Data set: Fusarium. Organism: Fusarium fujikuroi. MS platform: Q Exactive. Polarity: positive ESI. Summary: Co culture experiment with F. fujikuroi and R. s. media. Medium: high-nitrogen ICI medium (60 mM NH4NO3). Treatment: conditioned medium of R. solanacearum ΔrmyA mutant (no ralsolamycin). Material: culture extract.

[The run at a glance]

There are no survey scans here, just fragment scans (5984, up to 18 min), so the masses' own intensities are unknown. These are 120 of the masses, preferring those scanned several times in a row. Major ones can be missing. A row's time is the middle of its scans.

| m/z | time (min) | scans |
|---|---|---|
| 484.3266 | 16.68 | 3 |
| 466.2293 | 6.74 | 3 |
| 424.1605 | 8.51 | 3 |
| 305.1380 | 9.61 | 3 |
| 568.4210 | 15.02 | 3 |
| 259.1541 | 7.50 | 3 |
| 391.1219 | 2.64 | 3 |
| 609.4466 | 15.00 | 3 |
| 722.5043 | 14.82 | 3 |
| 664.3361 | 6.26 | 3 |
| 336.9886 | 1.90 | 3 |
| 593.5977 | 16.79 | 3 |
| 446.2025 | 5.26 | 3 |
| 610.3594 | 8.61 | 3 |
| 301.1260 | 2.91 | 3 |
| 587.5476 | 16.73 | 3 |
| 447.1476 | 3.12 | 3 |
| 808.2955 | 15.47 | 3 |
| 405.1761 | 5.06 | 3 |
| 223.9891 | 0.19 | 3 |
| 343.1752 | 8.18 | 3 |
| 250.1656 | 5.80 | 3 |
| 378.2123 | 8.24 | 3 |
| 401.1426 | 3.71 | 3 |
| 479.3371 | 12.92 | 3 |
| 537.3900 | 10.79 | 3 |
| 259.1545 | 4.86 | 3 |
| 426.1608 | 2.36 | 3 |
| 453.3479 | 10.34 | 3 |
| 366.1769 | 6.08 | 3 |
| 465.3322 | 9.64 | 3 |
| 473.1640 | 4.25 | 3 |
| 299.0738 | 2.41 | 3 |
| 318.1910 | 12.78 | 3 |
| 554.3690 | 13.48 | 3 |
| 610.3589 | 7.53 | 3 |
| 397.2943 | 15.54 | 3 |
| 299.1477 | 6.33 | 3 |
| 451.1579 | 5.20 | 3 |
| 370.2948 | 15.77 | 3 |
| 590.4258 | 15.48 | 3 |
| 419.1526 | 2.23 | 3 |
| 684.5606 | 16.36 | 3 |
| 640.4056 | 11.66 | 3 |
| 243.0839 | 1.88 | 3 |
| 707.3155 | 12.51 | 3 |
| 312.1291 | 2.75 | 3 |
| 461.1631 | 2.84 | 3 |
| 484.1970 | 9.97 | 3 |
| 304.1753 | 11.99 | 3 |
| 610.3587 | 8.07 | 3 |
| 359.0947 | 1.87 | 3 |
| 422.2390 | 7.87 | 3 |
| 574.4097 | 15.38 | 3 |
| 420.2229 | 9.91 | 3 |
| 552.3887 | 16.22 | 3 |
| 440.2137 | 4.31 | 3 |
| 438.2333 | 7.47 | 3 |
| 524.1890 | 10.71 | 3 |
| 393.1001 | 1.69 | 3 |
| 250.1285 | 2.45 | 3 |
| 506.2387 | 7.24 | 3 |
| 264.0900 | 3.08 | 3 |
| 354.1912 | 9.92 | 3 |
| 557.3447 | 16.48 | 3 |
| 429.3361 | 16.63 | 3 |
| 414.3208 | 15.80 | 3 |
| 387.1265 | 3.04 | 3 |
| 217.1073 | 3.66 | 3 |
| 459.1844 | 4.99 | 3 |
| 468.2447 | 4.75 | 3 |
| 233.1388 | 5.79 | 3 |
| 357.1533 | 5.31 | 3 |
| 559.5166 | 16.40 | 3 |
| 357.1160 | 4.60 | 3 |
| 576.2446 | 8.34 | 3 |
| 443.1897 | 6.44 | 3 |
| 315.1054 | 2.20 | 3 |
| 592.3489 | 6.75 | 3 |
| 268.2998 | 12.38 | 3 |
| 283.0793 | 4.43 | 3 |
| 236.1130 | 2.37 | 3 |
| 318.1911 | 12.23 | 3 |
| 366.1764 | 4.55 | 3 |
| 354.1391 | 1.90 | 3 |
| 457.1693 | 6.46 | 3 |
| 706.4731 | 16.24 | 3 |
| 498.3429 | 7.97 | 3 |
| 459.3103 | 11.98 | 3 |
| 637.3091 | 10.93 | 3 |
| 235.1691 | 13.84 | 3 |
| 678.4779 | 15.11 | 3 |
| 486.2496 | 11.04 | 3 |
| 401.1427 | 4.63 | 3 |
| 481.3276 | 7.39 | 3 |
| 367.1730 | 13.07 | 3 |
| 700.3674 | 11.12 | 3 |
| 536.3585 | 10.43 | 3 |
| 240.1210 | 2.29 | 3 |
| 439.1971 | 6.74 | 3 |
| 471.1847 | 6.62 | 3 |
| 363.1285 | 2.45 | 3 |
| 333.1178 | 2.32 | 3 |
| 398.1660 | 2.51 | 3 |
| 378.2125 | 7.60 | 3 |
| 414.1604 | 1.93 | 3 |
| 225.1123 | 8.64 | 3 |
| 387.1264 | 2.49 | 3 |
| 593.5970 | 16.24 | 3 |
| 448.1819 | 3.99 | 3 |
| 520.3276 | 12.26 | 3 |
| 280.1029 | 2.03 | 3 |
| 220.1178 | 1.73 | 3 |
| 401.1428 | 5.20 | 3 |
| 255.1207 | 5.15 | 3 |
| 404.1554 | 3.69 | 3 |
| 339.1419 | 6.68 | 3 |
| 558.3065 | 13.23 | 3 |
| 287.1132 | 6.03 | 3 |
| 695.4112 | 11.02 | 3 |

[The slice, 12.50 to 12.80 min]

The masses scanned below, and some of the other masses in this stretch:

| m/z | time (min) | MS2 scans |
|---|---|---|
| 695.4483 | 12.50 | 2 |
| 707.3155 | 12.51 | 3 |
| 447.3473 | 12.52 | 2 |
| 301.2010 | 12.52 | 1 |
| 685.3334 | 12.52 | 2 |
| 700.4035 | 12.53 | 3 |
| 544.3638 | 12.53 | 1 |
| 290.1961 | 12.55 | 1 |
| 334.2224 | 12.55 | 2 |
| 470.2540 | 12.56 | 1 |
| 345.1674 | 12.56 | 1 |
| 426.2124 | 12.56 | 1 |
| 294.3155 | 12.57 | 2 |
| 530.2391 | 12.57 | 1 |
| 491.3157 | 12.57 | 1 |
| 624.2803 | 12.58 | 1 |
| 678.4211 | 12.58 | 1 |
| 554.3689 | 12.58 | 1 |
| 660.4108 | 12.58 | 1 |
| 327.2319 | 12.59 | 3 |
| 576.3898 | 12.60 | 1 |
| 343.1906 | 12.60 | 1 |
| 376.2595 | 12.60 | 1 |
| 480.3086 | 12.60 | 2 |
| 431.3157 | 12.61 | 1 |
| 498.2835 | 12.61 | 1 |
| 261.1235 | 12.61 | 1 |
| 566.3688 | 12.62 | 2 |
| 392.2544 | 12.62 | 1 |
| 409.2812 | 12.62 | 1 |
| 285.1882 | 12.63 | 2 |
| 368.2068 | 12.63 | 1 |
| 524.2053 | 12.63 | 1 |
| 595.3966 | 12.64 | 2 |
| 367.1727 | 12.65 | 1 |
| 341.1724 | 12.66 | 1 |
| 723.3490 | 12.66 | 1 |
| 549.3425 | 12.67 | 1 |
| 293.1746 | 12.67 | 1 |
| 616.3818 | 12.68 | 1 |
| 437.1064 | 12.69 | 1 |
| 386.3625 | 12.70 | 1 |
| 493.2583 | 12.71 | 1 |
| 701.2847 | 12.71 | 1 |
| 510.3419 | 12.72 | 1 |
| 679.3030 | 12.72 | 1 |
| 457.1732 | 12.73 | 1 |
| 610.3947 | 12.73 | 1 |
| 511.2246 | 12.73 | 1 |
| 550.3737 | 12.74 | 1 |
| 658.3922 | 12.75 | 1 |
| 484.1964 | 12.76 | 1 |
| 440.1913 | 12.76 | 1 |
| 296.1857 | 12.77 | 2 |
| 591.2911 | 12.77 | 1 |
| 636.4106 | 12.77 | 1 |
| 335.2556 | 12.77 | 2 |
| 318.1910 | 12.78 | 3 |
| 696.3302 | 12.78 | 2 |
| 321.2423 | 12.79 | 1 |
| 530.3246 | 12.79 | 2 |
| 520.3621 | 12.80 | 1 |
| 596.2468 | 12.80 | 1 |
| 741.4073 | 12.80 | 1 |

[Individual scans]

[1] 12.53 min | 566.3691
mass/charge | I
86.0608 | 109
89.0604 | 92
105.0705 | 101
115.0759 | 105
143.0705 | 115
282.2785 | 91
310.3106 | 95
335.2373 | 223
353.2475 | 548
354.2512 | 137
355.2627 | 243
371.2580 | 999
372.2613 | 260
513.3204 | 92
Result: Likely formula C31H48O8 ([M+NH4]+, ion C31H52NO8+).
Candidates for C31H48O8 [M+NH4]+, with the chance of each: CC(CCC(=O)O)C1CCC2C3C(=O)CC4CC(OC(=O)CCCCCC(=O)O)CCC4(C)C3CC(O)C12C (in silico) 16%; CC(=O)OC1CC2CC(=O)CC(O)C2(C)C2CC(OC(C)=O)C3(C)C(C(C)CCC(=O)OC(C)C)CCC3C12 4%; something else 80%

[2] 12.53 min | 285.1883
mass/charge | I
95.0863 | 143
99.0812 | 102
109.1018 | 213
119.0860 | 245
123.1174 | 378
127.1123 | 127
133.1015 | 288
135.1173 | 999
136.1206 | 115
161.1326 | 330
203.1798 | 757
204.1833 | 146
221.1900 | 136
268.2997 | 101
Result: Tentative formulas, best first: C16H29O2S+, score 0.21. Low-mass fragments fit 135.1173 C10H15+, 123.1174 C9H15+, 109.1018 C8H13+, 99.0812 C6H11O+, 95.0863 C7H11+.

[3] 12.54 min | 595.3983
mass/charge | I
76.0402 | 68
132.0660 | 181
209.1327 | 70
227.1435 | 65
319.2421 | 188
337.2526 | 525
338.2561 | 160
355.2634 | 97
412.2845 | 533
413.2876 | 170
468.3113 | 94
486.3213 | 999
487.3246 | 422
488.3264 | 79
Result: Likely formula C32H51NO8 ([M+NH4]+, ion C32H55N2O8+).

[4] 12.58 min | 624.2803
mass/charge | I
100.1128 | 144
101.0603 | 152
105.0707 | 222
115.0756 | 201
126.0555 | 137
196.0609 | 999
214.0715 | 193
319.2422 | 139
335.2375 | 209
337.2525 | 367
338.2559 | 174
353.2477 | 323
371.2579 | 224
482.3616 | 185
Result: Tentative formulas, best first: C34H42NO10+, score 0.26; C27H47NO13P+, score 0.11. Low-mass fragments fit 105.0707 C8H9+, 100.1128 C6H14N+.

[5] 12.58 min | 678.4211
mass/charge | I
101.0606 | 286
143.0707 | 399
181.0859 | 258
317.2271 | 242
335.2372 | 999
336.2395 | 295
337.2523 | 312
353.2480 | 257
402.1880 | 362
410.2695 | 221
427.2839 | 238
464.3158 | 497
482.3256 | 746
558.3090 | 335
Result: Tentative formulas, best first: C37H60NO10+, score 0.79. Low-mass fragments fit 101.0606 C5H9O2+.

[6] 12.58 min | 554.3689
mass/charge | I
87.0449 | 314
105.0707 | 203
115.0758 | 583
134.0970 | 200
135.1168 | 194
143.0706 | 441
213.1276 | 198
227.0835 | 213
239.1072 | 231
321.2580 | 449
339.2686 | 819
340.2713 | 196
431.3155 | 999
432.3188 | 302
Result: Ion formula probably C30H52NO8+.

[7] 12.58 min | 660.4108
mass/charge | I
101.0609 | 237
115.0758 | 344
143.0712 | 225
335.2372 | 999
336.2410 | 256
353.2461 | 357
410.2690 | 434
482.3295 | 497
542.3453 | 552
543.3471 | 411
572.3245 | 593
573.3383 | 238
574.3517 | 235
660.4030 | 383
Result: Low-mass fragments fit 101.0609 C5H9O2+.

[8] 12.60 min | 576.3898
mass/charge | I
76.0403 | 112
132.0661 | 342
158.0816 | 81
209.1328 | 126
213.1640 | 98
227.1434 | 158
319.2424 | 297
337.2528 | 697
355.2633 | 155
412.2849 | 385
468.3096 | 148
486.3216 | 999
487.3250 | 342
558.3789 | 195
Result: Tentative formulas, best first: C33H54NO7+, score 0.89. Low-mass fragments fit 132.0661 C5H10NO3+, 76.0403 C2H6NO2+.

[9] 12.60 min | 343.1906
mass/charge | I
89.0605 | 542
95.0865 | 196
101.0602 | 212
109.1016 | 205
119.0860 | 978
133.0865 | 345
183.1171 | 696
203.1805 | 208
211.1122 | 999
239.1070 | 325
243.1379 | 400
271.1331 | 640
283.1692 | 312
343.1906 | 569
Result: Ion formula C21H27O4+; adduct and structure open.

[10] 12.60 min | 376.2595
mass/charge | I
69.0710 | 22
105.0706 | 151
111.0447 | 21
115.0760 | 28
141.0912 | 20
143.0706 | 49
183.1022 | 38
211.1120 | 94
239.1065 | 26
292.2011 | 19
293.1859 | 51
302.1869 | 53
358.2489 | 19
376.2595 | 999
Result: Likely formula C21H33N3O3 ([M+H]+, ion C21H34N3O3+).
Candidates for C21H33N3O3 [M+H]+, with the chance of each: CC(C)(C)C(=O)Nc1cc(NC(=O)C(C)(C)C)cc(NC(=O)C(C)(C)C)c1 24%; something else 76%

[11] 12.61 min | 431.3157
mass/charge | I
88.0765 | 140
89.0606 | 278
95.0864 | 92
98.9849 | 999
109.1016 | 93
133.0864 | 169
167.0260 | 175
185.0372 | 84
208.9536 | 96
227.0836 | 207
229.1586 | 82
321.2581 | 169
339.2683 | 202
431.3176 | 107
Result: Low-mass fragments fit 109.1016 C8H13+, 95.0864 C7H11+, 89.0606 C4H9O2+, 88.0765 C4H10NO+. Often a marker: 89.0606 (polyethylene glycol unit); isomers are possible.

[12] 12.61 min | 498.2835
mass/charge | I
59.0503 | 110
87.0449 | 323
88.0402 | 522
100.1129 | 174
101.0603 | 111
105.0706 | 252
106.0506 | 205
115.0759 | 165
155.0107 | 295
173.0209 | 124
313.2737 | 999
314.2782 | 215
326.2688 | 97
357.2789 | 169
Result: Probably LPS 16:0, C22H44NO9P, as [M+H]+.

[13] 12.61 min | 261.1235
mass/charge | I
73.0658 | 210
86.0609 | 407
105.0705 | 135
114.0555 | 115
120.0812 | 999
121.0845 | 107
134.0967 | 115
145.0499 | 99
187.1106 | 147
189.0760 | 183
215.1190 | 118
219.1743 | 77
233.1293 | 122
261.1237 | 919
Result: [M+H]+ of C14H16N2O3; a weak lead is cyclo(Phe-4-Hyp), O=C1C(Cc2ccccc2)N=C(O)C2CC(O)CN12 or something close to it.
Candidates for C14H16N2O3 [M+H]+, with the chance of each: cyclo(Phe-4-Hyp), O=C1C(Cc2ccccc2)N=C(O)C2CC(O)CN12 17%; cyclo(-L-Phe-D-6-Hyp), O=C1C(Cc2ccccc2)N=C(O)C2(O)CCCN12 7%; something else 76%

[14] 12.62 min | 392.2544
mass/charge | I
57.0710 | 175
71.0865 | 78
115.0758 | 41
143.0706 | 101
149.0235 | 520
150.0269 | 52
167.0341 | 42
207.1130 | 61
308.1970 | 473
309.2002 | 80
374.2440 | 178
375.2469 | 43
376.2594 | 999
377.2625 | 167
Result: Ion formula probably C21H34N3O4+. The call may need more than this one scan.

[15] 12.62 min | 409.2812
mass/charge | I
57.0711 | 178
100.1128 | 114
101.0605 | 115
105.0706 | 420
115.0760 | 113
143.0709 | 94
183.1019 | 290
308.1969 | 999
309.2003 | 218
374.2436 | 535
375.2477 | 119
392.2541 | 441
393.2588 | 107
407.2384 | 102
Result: Level 4: C21H36N4O4 | [M+H]+.

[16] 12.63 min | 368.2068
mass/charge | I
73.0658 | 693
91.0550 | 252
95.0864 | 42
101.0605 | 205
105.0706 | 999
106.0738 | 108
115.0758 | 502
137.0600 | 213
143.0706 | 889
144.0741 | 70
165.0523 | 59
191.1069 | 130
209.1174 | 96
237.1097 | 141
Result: Likely formula C19H26O6 ([M+NH4]+, ion C19H30NO6+).

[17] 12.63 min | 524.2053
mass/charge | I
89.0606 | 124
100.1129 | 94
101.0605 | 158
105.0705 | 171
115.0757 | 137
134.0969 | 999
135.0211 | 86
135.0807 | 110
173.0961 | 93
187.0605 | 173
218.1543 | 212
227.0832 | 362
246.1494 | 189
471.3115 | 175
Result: Low-mass fragments fit 134.0969 C9H12N+, 105.0705 C8H9+, 101.0605 C5H9O2+, 100.1129 C6H14N+, 89.0606 C4H9O2+.

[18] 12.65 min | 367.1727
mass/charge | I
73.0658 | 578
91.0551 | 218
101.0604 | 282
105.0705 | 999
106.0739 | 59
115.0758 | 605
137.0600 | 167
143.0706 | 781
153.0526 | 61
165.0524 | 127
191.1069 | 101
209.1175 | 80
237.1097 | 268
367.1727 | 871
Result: Likely formula C17H28O7 ([M+Na]+, ion C17H28NaO7+). Another ion of the same compound would help confirm this.

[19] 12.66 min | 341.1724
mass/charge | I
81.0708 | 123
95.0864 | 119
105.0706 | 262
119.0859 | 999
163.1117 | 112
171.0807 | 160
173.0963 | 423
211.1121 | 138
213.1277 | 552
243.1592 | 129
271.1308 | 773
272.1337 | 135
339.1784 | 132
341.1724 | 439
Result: Likely formula C19H26O4 ([M+Na]+, ion C19H26NaO4+).

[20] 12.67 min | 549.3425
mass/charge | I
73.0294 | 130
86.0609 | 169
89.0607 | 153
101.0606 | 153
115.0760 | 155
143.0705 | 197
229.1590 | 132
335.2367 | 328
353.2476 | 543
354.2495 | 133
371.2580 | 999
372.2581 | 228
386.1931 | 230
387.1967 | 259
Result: Likely formula C31H48O8 ([M+H]+, ion C31H49O8+).

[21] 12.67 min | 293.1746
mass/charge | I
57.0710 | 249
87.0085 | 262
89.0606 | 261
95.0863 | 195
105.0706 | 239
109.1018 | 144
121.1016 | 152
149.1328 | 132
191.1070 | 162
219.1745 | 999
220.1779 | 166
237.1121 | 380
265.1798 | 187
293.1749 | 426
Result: Likely formula C17H24O4 ([M+H]+, ion C17H25O4+).

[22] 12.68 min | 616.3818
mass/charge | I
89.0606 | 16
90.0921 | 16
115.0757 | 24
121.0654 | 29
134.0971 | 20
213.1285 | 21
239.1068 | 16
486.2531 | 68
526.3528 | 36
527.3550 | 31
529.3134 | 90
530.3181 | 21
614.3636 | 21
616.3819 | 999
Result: Low-mass fragments fit 134.0971 C9H12N+, 90.0921 C4H12NO+, 89.0606 C4H9O2+. Often a marker: 89.0606 (polyethylene glycol unit); isomers are possible.

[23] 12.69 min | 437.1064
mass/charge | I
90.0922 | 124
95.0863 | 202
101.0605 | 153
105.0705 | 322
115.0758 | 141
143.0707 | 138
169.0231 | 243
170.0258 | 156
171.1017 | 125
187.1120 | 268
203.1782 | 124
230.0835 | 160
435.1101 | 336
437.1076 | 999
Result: Low-mass fragments fit 105.0705 C8H9+, 101.0605 C5H9O2+, 95.0863 C7H11+, 90.0922 C4H12NO+.

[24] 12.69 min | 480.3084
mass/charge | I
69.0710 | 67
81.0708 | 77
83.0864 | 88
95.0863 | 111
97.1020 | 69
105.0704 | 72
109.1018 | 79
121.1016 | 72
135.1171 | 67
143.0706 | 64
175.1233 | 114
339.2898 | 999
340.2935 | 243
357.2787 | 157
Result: Level 3: LPE 18:1 | C23H46NO7P | [M+H]+.

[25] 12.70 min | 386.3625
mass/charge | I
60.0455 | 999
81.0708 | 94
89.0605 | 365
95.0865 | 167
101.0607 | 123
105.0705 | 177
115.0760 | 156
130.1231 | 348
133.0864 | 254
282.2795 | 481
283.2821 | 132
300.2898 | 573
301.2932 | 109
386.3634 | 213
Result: Probably Cer 23:0;O2, C23H47NO3, as [M+H]+.

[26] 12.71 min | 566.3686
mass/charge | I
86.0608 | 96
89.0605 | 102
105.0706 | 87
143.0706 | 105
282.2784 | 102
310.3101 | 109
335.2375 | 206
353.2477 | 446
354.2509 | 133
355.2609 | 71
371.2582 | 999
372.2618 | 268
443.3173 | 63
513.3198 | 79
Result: Likely formula C31H48O8 ([M+NH4]+, ion C31H52NO8+).
Candidates for C31H48O8 [M+NH4]+, with the chance of each: CC(CCC(=O)O)C1CCC2C3C(=O)CC4CC(OC(=O)CCCCCC(=O)O)CCC4(C)C3CC(O)C12C (in silico) 16%; CC(=O)OC1CC2CC(=O)CC(O)C2(C)C2CC(OC(C)=O)C3(C)C(C(C)CCC(=O)OC(C)C)CCC3C12 4%; something else 80%

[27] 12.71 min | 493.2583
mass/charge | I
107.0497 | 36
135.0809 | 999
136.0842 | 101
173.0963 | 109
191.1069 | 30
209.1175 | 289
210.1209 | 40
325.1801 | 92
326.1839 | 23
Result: Likely formula C30H36O6 ([M+H]+, ion C30H37O6+).
Candidates for C30H36O6 [M+H]+, with the chance of each: C=C(C)c1ccc(OCC(O)COc2ccc(C(C)(C)c3ccc(OCC(O)CO)cc3)cc2)cc1 (in silico) 18%; something else 82%

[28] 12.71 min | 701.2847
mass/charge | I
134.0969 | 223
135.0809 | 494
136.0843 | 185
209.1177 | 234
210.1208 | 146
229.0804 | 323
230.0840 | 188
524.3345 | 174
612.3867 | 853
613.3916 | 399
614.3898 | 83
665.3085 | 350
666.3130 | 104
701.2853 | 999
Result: Ion formula C39H47ClNaO8+; adduct and structure open. Another ion of the same compound would help confirm this.

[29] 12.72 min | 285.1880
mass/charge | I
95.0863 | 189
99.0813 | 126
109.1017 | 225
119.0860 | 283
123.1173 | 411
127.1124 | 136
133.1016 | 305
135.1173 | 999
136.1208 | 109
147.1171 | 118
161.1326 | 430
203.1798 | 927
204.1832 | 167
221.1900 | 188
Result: Tentative formulas, best first: C16H29O2S+, score 0.20. Low-mass fragments fit 135.1173 C10H15+, 123.1173 C9H15+, 109.1017 C8H13+, 99.0813 C6H11O+, 95.0863 C7H11+.

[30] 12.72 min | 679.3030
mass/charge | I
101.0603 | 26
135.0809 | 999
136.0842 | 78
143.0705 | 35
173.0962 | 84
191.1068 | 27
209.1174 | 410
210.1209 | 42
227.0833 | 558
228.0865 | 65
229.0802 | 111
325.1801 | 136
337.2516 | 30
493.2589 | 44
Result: Likely formula C39H47ClO8 ([M+H]+, ion C39H48ClO8+). Likely class: Benzene and substituted derivatives.
Candidates for C39H47ClO8 [M+H]+, with the chance of each: CC(C)(c1ccc(OCC(O)CO)cc1)c1ccc(OCC(O)COc2ccc(C(C)(C)c3ccc(OCC(O)CCl)cc3)cc2)cc1 (in silico) 22%; something else 78%

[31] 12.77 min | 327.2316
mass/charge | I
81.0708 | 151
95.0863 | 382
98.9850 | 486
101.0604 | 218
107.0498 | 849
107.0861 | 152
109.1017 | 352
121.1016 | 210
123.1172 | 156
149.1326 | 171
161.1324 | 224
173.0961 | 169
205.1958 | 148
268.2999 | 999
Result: Likely formula C22H30O2 ([M+H]+, ion C22H31O2+).

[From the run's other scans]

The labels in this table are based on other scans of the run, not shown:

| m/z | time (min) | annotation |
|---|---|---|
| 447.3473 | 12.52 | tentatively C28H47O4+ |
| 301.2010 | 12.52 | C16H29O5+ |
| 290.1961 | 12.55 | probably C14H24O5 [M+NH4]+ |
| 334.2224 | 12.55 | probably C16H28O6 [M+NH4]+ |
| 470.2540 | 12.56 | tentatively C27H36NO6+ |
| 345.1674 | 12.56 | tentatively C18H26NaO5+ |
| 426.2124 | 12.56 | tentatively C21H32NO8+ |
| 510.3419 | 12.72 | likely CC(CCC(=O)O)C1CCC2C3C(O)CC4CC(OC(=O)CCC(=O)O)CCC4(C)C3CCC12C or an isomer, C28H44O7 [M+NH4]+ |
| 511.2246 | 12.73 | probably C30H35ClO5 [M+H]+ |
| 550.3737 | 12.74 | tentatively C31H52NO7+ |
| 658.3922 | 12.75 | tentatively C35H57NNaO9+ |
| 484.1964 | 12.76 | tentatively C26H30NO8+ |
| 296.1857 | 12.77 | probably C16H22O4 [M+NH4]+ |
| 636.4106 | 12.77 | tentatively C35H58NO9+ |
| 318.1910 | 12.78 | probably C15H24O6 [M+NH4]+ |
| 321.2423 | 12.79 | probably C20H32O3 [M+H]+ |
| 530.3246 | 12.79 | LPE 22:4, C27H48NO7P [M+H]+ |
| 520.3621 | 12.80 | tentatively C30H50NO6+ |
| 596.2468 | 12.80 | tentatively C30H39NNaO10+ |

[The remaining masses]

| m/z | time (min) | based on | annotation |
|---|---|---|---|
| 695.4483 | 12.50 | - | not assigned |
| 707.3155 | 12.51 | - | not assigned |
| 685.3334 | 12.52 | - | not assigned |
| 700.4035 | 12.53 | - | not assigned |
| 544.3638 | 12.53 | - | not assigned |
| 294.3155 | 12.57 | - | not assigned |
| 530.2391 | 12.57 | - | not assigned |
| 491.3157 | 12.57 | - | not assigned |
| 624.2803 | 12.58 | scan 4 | not assigned |
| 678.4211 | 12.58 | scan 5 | not assigned |
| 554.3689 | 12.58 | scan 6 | tentatively C30H52NO8+ |
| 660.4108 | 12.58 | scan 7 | not assigned |
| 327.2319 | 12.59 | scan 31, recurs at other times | probably C22H30O2 [M+H]+ (perhaps background, or a peak's tail) |
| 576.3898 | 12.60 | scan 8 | not assigned |
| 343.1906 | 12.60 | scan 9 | C21H27O4+ |
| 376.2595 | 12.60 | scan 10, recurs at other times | probably C21H33N3O3 [M+H]+ (perhaps background, or a peak's tail) |
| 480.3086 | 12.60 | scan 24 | LPE 18:1, C23H46NO7P [M+H]+ |
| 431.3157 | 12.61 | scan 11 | not assigned |
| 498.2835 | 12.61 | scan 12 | likely LPS 16:0, C22H44NO9P [M+H]+ |
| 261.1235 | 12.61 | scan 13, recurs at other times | tentatively cyclo(Phe-4-Hyp) or an isomer, C14H16N2O3 [M+H]+ (perhaps background, or a peak's tail) |
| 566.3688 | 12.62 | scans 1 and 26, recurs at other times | probably C31H48O8 [M+NH4]+ (perhaps background, or a peak's tail) |
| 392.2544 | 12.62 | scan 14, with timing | probably [M+H-NH3]+ of the molecule that gives 409.2812 (C21H36N4O4) |
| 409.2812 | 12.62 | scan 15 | probably C21H36N4O4 [M+H]+ |
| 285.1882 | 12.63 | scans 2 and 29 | not assigned |
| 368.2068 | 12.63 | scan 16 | probably C19H26O6 [M+NH4]+ |
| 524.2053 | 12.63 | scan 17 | not assigned |
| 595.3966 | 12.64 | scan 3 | probably C32H51NO8 [M+NH4]+ |
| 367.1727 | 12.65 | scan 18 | probably C17H28O7 [M+Na]+ |
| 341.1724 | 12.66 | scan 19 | probably C19H26O4 [M+Na]+ |
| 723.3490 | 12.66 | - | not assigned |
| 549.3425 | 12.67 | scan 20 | probably C31H48O8 [M+H]+ |
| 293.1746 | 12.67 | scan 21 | probably C17H24O4 [M+H]+ |
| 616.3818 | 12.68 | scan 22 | not assigned |
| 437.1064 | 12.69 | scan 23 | not assigned |
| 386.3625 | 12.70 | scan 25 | likely Cer 23:0;O2, C23H47NO3 [M+H]+ |
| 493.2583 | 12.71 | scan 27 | probably C30H36O6 [M+H]+ |
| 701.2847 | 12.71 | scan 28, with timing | probably [M+Na]+ of the molecule that gives 679.3030 (C39H47ClO8) |
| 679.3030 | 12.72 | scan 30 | probably C39H47ClO8 [M+H]+ |
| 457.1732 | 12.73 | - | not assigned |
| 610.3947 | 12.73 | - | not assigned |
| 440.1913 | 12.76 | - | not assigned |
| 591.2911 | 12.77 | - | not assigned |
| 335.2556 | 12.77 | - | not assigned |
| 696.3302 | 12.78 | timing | probably [M+NH4]+ of the molecule that gives 679.3030 (C39H47ClO8) |
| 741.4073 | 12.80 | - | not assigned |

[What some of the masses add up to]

- At 12.62 min, 2 masses probably come from one molecule, C21H36N4O4: 409.2812 [M+H]+ and 392.2544 [M+H-NH3]+.
- At 12.72 min, 3 masses probably come from one molecule, C39H47ClO8: 679.3030 [M+H]+, 701.2847 [M+Na]+ and 696.3302 [M+NH4]+.